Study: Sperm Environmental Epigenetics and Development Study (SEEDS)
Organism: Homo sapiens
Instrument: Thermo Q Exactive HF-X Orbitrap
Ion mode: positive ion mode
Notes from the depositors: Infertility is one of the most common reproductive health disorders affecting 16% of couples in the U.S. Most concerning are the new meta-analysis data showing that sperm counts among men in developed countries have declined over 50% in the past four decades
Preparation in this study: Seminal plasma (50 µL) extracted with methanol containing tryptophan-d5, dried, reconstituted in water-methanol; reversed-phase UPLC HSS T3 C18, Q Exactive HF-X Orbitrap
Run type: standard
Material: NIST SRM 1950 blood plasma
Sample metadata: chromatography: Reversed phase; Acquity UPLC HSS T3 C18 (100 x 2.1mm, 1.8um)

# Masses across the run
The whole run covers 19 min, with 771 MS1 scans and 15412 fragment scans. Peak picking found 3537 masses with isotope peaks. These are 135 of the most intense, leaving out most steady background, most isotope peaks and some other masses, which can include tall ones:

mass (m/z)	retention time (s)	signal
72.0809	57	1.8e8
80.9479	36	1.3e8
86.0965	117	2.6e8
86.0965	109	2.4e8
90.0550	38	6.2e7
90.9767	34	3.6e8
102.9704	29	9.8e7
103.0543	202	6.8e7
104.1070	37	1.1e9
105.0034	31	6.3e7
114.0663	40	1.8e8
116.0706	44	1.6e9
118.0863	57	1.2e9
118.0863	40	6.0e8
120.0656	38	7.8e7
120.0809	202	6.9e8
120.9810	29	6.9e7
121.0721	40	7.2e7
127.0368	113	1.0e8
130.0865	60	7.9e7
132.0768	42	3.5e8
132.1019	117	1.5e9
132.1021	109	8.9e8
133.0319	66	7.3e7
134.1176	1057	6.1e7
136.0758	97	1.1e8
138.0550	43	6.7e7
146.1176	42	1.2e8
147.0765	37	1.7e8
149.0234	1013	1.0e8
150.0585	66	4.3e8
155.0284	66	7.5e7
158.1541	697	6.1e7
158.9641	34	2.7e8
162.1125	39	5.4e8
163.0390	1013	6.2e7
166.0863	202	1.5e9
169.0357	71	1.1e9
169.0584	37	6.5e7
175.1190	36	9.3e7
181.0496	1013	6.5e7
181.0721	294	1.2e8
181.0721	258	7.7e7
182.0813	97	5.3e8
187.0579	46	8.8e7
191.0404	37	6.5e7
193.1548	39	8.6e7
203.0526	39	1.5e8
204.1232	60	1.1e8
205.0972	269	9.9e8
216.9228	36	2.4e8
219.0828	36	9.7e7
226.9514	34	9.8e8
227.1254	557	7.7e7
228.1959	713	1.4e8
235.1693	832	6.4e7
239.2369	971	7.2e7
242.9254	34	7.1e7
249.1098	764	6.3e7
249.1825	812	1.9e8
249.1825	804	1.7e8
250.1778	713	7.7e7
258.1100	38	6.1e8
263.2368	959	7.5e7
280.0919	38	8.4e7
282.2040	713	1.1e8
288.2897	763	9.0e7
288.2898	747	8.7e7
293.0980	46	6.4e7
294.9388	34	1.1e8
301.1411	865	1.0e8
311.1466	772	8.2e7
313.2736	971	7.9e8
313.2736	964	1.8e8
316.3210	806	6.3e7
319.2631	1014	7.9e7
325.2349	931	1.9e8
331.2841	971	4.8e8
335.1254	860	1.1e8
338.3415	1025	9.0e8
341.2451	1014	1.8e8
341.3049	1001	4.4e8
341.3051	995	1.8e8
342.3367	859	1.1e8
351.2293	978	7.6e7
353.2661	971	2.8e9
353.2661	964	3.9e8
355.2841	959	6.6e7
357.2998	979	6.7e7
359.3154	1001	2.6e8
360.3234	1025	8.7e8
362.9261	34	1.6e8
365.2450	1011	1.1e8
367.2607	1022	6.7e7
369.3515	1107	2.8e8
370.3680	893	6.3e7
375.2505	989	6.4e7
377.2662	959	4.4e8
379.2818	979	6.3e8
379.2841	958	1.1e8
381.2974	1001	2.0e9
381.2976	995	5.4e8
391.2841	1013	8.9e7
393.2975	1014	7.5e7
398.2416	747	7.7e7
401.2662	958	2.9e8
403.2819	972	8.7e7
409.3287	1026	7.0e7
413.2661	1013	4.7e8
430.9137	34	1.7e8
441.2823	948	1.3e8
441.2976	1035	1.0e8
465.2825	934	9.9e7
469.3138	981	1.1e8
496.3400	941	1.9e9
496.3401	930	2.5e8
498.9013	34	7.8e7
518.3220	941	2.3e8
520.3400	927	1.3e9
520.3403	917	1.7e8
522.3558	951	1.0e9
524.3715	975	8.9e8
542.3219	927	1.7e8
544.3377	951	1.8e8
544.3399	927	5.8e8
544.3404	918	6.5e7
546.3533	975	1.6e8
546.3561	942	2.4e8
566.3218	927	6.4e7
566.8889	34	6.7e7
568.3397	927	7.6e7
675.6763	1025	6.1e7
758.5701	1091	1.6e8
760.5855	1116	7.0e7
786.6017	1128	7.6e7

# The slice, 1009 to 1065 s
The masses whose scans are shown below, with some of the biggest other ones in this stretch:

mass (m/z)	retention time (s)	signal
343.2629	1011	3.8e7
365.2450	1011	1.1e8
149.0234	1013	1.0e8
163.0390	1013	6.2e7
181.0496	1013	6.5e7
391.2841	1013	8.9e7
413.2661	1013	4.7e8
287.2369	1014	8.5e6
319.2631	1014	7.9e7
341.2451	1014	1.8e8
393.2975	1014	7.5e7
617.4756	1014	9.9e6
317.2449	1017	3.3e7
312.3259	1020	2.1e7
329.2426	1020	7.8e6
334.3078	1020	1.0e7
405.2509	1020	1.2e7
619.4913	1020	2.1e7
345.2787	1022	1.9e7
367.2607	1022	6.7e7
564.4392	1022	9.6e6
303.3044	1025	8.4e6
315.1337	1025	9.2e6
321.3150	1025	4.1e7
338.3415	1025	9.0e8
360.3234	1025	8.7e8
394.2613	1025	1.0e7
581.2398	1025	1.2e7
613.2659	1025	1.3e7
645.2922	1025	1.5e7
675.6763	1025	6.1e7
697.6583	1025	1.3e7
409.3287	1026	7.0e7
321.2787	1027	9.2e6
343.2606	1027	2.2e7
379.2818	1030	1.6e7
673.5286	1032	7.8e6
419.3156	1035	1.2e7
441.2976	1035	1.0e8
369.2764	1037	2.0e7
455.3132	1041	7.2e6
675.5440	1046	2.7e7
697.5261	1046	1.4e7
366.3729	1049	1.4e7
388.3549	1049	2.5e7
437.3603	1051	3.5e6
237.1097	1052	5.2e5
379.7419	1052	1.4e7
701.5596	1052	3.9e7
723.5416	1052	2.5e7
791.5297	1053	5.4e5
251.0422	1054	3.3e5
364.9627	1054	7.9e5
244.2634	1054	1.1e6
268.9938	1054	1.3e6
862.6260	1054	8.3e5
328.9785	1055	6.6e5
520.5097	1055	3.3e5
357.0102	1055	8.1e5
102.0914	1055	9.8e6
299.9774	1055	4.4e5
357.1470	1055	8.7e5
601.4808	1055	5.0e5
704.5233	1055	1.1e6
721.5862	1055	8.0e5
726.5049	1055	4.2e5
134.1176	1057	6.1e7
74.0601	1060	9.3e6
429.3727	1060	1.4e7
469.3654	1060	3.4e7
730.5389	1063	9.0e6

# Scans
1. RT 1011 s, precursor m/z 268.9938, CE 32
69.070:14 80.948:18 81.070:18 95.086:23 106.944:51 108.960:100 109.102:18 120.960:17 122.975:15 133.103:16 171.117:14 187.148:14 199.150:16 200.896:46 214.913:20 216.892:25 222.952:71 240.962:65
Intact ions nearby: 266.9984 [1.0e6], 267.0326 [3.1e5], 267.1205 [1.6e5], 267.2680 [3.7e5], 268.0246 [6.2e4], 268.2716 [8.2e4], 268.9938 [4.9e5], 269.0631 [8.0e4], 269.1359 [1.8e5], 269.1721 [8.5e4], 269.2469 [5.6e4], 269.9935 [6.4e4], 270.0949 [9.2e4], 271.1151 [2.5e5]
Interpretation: Reads as inorganic or metal-containing ion. (p = 0.80)

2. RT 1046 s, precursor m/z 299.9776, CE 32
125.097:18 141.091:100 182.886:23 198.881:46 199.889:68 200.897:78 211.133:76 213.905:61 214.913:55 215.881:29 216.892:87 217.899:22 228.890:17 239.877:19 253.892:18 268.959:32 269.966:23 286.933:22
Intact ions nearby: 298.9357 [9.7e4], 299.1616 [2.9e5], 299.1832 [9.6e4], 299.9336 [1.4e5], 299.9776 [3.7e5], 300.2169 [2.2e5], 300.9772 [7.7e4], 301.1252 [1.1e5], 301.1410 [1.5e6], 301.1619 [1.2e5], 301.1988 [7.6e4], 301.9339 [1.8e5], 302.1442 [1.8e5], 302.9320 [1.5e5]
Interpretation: Reads as inorganic or metal-containing ion. (p = 0.80)

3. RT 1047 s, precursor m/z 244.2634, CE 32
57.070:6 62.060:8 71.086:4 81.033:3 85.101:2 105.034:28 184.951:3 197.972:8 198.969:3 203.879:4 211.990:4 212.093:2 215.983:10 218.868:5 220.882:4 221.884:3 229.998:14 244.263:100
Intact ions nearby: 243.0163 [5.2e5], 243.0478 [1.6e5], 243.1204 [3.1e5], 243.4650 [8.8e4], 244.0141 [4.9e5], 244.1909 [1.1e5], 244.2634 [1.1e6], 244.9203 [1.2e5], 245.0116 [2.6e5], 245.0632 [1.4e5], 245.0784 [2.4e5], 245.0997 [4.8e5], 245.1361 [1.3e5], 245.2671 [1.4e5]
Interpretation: Ion C15H34NO+, likely [M+H]+ of C15H33NO; structure open.

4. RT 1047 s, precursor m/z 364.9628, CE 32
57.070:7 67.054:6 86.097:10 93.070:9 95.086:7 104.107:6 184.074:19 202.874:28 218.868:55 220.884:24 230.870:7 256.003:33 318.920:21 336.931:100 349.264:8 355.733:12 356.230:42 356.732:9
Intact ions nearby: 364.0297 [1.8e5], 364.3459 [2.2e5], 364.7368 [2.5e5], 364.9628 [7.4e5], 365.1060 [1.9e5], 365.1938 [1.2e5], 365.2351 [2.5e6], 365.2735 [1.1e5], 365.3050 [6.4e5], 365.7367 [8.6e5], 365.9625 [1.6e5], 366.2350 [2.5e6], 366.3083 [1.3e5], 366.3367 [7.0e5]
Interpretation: Reads as inorganic or metal-containing ion. (p = 0.80) The spectrum may be mixed.

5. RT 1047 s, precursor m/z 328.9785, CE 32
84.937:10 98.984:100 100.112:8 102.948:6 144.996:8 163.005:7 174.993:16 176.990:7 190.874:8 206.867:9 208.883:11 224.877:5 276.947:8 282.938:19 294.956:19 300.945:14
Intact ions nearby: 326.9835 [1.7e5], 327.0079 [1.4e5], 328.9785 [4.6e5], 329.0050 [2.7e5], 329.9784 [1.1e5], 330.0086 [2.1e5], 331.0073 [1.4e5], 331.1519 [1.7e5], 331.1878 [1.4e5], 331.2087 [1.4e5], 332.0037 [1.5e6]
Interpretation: Reads as inorganic or metal-containing ion. (p = 0.80)

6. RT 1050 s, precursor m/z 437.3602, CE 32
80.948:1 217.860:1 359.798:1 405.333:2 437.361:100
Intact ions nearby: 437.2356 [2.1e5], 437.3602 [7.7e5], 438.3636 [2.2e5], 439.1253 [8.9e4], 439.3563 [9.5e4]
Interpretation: Ion formula probably C25H50NaO4+. (p = 0.51).
Annotated peaks: m/z 437.361 precursor; m/z 405.333 C24H46NaO3+

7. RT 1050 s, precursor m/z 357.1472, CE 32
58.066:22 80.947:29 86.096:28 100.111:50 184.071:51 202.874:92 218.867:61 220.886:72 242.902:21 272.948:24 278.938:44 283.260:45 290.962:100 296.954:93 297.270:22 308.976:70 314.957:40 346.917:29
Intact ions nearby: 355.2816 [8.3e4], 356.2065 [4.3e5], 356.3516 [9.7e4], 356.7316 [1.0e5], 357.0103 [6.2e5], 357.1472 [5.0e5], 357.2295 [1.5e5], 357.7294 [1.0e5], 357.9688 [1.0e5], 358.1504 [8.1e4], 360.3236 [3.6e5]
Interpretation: By mass alone: 58.066 C3H8N+. The spectrum may be mixed.

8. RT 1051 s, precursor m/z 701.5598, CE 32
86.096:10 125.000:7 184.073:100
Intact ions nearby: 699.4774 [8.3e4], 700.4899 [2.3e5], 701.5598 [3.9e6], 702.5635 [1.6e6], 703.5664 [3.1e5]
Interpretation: [M+H]+ of SM 34:2;O2, C39H77N2O6P (rule-based lipid annotation).
Annotated peaks: m/z 184.073 C5H15NO4P+; m/z 125.000 C2H6O4P+; m/z 86.096 C5H12N+

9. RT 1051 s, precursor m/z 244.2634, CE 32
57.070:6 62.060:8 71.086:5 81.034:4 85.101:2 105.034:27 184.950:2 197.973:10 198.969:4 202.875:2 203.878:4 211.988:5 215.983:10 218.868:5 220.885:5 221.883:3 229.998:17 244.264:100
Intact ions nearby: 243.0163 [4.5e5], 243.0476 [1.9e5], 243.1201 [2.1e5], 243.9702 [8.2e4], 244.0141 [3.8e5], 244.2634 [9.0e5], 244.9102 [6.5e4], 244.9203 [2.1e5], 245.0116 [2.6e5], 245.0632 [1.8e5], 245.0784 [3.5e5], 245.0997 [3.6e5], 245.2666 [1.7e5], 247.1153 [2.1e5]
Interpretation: Ion C15H34NO+, likely [M+H]+ of C15H33NO; structure open. The spectrum may be mixed.

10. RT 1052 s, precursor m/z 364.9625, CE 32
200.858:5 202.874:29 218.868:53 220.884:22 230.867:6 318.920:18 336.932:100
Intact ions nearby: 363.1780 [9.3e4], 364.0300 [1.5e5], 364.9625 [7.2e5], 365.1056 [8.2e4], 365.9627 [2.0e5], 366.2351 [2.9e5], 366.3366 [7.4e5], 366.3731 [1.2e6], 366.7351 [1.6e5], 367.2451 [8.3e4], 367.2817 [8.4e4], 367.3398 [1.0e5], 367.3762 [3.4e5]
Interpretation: Reads as inorganic or metal-containing ion. (p = 0.80)

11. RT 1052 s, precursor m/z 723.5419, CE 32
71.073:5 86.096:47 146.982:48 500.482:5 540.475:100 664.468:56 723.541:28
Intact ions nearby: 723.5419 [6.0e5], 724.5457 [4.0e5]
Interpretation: Comes out with scan 8, and together they fit one molecule, C39H77N2O6P, as [M+H]+ there and [M+Na]+ here. So this ion is probably C39H77N2NaO6P+.
Annotated peaks: m/z 723.541 precursor; m/z 664.468 C36H68NNaO6P+; m/z 540.475 C34H63NNaO2+; m/z 146.982 C2H5NaO4P+; m/z 86.096 C5H12N+

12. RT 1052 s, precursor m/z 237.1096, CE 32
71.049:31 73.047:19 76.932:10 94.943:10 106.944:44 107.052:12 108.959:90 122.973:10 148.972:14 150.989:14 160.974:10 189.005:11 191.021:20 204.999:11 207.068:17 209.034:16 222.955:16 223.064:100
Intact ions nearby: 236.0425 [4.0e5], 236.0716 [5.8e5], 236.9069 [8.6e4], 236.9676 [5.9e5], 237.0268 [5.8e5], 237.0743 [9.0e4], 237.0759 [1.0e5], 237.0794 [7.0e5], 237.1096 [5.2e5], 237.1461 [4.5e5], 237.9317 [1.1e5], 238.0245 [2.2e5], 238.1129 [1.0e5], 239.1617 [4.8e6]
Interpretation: Reads as siloxane background ion. A better scan would help confirm this. (p = 0.93) The spectrum may be mixed.

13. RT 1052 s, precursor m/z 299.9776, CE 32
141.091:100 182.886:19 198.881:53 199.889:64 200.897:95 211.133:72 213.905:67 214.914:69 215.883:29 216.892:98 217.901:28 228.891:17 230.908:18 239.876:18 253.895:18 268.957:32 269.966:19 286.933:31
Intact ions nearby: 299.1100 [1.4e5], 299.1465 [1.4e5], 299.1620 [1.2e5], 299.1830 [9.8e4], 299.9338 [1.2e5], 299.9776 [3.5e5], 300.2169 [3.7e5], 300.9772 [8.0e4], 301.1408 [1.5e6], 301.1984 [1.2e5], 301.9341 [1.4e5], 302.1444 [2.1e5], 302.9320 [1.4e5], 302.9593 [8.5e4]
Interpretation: Reads as inorganic or metal-containing ion. (p = 0.80) The spectrum may be mixed.

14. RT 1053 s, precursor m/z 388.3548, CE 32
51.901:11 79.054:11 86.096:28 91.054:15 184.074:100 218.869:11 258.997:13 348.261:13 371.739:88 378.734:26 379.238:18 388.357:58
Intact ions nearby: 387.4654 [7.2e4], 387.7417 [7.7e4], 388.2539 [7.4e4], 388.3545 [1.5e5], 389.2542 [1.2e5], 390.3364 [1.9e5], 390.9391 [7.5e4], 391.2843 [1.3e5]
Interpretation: By mass alone: 91.054 C7H7+, 86.096 C5H12N+.

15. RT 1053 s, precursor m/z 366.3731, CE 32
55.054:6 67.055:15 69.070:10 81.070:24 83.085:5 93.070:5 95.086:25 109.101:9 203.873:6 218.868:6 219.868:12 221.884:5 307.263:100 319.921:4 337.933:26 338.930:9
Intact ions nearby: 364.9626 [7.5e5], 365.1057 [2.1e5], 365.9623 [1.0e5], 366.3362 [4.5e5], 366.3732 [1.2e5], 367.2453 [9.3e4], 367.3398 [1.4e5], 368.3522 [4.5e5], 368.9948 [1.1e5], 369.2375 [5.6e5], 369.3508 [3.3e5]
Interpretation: Composition C24H48NO+; not identified further. A better scan would help confirm this. The spectrum may be mixed.

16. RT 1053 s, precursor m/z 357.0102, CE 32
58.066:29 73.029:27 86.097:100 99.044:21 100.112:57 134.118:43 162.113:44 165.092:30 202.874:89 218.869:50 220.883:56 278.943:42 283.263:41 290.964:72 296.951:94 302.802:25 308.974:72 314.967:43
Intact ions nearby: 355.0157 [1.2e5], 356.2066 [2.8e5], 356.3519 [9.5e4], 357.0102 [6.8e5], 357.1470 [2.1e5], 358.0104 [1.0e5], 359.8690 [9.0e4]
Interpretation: Reads as inorganic or metal-containing ion. (p = 0.80)

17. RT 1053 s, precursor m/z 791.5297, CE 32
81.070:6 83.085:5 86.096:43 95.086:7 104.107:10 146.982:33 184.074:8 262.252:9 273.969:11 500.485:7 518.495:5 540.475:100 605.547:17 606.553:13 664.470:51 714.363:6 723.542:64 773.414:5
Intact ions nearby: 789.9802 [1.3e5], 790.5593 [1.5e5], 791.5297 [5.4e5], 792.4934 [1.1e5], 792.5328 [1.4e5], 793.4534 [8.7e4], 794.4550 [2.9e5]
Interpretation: By mass alone: 104.107 C5H14NO+, 95.086 C7H11+, 86.096 C5H12N+, 81.070 C6H9+.

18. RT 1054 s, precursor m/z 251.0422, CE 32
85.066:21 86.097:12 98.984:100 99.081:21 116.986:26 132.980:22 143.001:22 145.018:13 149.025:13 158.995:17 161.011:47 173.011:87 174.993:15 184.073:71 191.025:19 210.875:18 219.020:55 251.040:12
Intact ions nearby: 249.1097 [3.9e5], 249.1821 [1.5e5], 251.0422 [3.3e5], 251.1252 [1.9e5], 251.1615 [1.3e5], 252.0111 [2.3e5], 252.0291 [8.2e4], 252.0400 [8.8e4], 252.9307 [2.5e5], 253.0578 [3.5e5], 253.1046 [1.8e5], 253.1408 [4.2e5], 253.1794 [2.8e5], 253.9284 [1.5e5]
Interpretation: By mass alone: 99.081 C6H11O+, 86.097 C5H12N+.

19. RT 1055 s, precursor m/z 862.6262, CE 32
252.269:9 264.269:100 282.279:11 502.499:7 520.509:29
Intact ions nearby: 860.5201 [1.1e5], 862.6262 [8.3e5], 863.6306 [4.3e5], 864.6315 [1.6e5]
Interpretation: [M+H]+ of Hex2Cer 18:1;O2/16:0, C46H87NO13; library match, given at the level the spectrum supports. (dihexosylceramide).
Annotated peaks: m/z 520.509 C34H66NO2+; m/z 502.499 C34H64NO+; m/z 282.279 C18H36NO+; m/z 264.269 C18H34N+; m/z 252.269 C17H34N+

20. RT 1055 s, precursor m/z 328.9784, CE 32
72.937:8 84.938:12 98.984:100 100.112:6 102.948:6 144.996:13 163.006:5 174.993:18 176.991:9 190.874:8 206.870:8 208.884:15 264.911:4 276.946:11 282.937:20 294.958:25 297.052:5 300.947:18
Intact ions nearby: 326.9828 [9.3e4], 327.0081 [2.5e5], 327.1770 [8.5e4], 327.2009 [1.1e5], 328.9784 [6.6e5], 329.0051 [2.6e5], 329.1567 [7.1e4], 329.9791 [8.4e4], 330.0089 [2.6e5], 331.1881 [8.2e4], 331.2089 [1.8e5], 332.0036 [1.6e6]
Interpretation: Reads as inorganic or metal-containing ion. (p = 0.80)

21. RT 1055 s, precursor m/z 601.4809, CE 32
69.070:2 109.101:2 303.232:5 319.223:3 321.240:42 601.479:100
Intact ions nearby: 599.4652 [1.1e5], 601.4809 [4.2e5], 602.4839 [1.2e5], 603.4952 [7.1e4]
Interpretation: Ion formula probably C36H66NaO5+. (p = 0.54).
Annotated peaks: m/z 601.479 precursor; m/z 321.240 C18H34NaO3+; m/z 303.232 C20H31O2+; m/z 109.101 C8H13+; m/z 69.070 C5H9+

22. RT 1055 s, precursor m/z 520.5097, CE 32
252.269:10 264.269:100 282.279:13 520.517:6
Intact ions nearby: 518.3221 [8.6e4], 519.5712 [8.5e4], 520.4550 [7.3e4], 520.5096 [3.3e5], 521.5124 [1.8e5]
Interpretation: Composition C34H66NO2+; not identified further. (p = 1.00). Class: Sphingolipids.
Annotated peaks: m/z 282.279 C18H36NO+; m/z 264.269 C18H34N+; m/z 252.269 C17H34N+

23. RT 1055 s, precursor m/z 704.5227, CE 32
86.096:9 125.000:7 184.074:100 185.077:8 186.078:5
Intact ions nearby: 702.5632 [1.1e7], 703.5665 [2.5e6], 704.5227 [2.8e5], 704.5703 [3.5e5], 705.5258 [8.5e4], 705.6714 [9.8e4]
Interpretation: Ion C38H75NO8P+, likely [M+H]+ of C38H74NO8P; structure open. (p = 0.97). Class: Glycerophospholipids.
Annotated peaks: m/z 184.074 C5H15NO4P+; m/z 125.000 C2H6O4P+; m/z 86.096 C5H12N+

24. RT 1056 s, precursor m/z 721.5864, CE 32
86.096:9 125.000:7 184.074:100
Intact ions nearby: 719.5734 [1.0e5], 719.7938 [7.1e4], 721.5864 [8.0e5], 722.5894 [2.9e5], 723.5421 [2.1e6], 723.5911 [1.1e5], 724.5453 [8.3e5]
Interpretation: Tentatively the lipid SM 34:0;O3 (C39H81N2O7P, [M+H]+). A better scan would help confirm this. (p = 0.69).
Annotated peaks: m/z 184.074 C5H15NO4P+; m/z 125.000 C2H6O4P+; m/z 86.096 C5H12N+

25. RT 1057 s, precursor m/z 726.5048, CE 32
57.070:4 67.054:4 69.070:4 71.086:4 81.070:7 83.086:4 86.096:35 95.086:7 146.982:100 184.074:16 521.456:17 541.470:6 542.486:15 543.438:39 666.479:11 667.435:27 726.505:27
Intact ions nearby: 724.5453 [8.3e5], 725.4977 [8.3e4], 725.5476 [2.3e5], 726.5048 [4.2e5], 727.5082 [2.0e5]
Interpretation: Appears at about the same time as scan 23, and the two masses fit one molecule, C38H74NO8P, as [M+H]+ there and [M+Na]+ here. The ion is then C38H74NNaO8P+.
Annotated peaks: m/z 726.505 precursor; m/z 543.438 C33H60NaO4+; m/z 146.982 C2H5NaO4P+; m/z 95.086 C7H11+; m/z 86.096 C5H12N+; m/z 83.086 C6H11+; m/z 81.070 C6H9+; m/z 71.086 C5H11+; m/z 69.070 C5H9+; m/z 67.054 C5H7+; m/z 57.070 C4H9+

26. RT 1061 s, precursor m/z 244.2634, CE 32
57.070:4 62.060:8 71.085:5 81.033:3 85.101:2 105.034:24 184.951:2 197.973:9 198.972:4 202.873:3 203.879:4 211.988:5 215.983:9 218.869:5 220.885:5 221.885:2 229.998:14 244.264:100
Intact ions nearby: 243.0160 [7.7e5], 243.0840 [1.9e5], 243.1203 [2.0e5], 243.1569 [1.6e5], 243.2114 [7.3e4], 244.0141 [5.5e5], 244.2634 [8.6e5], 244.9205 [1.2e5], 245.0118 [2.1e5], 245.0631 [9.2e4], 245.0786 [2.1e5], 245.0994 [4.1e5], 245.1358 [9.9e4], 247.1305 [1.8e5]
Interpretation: Ion C15H34NO+, likely [M+H]+ of C15H33NO; structure open. The spectrum may be mixed.

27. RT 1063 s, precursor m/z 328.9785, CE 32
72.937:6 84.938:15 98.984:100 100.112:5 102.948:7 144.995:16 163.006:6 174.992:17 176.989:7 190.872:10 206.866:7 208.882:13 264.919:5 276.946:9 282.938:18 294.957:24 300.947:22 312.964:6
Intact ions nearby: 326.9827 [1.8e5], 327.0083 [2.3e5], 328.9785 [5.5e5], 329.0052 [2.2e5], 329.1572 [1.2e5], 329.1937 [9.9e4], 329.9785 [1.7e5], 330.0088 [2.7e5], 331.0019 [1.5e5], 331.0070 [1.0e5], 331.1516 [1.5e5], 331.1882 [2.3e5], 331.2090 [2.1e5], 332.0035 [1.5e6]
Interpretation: Reads as inorganic or metal-containing ion. (p = 0.80)

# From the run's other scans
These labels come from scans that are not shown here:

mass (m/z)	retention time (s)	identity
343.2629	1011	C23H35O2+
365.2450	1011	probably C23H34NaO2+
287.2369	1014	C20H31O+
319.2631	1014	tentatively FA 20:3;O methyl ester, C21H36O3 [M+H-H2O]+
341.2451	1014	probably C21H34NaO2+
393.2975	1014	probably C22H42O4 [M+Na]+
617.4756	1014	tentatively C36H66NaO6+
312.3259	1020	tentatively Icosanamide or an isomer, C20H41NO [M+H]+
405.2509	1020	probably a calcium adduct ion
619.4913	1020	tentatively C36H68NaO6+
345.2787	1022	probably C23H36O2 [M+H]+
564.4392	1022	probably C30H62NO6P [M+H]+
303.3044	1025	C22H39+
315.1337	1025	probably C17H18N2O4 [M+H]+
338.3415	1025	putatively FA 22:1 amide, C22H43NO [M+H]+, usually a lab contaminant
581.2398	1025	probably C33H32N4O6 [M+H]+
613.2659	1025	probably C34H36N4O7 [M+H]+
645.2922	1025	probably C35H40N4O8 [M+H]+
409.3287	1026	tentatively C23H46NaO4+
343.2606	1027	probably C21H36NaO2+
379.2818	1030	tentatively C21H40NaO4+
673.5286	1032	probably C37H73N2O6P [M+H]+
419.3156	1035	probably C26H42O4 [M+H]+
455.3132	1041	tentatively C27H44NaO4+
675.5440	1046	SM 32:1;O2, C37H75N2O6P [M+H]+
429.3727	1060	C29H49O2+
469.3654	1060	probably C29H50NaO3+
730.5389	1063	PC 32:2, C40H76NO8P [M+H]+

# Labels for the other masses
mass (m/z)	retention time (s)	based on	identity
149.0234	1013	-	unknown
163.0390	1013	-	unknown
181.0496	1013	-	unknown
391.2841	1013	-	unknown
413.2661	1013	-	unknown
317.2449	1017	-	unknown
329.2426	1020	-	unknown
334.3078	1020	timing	probably [M+Na]+ of the molecule that gives 312.3259 (tentatively Icosanamide or an isomer)
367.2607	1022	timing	probably [M+Na]+ of the molecule that gives 345.2787 (C23H36O2)
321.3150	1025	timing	probably [M+H-NH3]+ of the molecule that gives 338.3415 (putatively FA 22:1 amide), usually a lab contaminant
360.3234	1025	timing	probably [M+Na]+ of the molecule that gives 338.3415 (putatively FA 22:1 amide), usually a lab contaminant
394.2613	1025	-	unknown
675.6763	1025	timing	probably [2M+H]+ of the molecule that gives 338.3415 (putatively FA 22:1 amide), usually a lab contaminant
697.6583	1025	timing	probably [2M+Na]+ of the molecule that gives 338.3415 (putatively FA 22:1 amide), usually a lab contaminant
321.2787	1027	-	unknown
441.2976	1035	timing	probably [M+Na]+ of the molecule that gives 419.3156 (C26H42O4)
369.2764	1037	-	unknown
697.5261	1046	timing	probably [M+Na]+ of the molecule that gives 675.5440 (SM 32:1;O2)
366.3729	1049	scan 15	probably C24H48NO+ (the spectrum may be mixed)
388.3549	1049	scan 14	unknown
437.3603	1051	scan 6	tentatively C25H50NaO4+
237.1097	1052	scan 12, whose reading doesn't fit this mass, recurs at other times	unknown (perhaps background, or a peak's tail)
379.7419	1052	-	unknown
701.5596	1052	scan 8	SM 34:2;O2, C39H77N2O6P [M+H]+
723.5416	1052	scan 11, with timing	probably [M+Na]+ of the molecule that gives 701.5596 (SM 34:2;O2)
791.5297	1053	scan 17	unknown
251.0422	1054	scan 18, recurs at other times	unknown (perhaps background, or a peak's tail)
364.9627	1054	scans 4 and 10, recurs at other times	probably an inorganic or metal-containing ion (perhaps background, or a peak's tail)
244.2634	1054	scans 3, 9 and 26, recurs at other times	probably C15H33NO [M+H]+ (perhaps background, or a peak's tail)
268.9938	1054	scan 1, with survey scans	probably an isotope peak of 266.9984
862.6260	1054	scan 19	putatively Hex2Cer 18:1;O2/16:0, C46H87NO13 [M+H]+
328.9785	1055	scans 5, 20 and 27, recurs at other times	probably an inorganic or metal-containing ion (perhaps background, or a peak's tail)
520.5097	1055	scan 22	C34H66NO2+
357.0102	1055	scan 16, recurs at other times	probably an inorganic or metal-containing ion (perhaps background, or a peak's tail)
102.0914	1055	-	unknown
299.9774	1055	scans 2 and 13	probably an inorganic or metal-containing ion
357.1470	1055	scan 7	unknown
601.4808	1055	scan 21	tentatively C36H66NaO5+
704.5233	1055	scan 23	probably C38H74NO8P [M+H]+
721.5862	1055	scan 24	tentatively SM 34:0;O3, C39H81N2O7P [M+H]+
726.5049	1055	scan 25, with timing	probably [M+Na]+ of the molecule that gives 704.5233 (C38H74NO8P)
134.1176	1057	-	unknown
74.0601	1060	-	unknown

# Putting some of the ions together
- At 1020 s, 2 masses probably come from one molecule, tentatively Icosanamide or an isomer (C20H41NO): 312.3259 [M+H]+ and 334.3078 [M+Na]+.
- At 1022 s, 2 masses probably come from one molecule, C23H36O2: 345.2787 [M+H]+ and 367.2607 [M+Na]+.
- At 1025 s, 5 masses probably come from one molecule, putatively FA 22:1 amide (C22H43NO), usually a lab contaminant: 338.3415 [M+H]+, 360.3234 [M+Na]+, 675.6763 [2M+H]+, 697.6583 [2M+Na]+ and 321.3150 [M+H-NH3]+.
- At 1035 s, 2 masses probably come from one molecule, C26H42O4: 419.3156 [M+H]+ and 441.2976 [M+Na]+.
- At 1046 s, 2 masses probably come from one molecule, SM 32:1;O2 (C37H75N2O6P): 675.5440 [M+H]+ and 697.5261 [M+Na]+.
- At 1052 s, 2 masses probably come from one molecule, SM 34:2;O2 (C39H77N2O6P): 701.5596 [M+H]+ and 723.5416 [M+Na]+.
- At 1055 s, 2 masses probably come from one molecule, C38H74NO8P: 704.5233 [M+H]+ and 726.5049 [M+Na]+.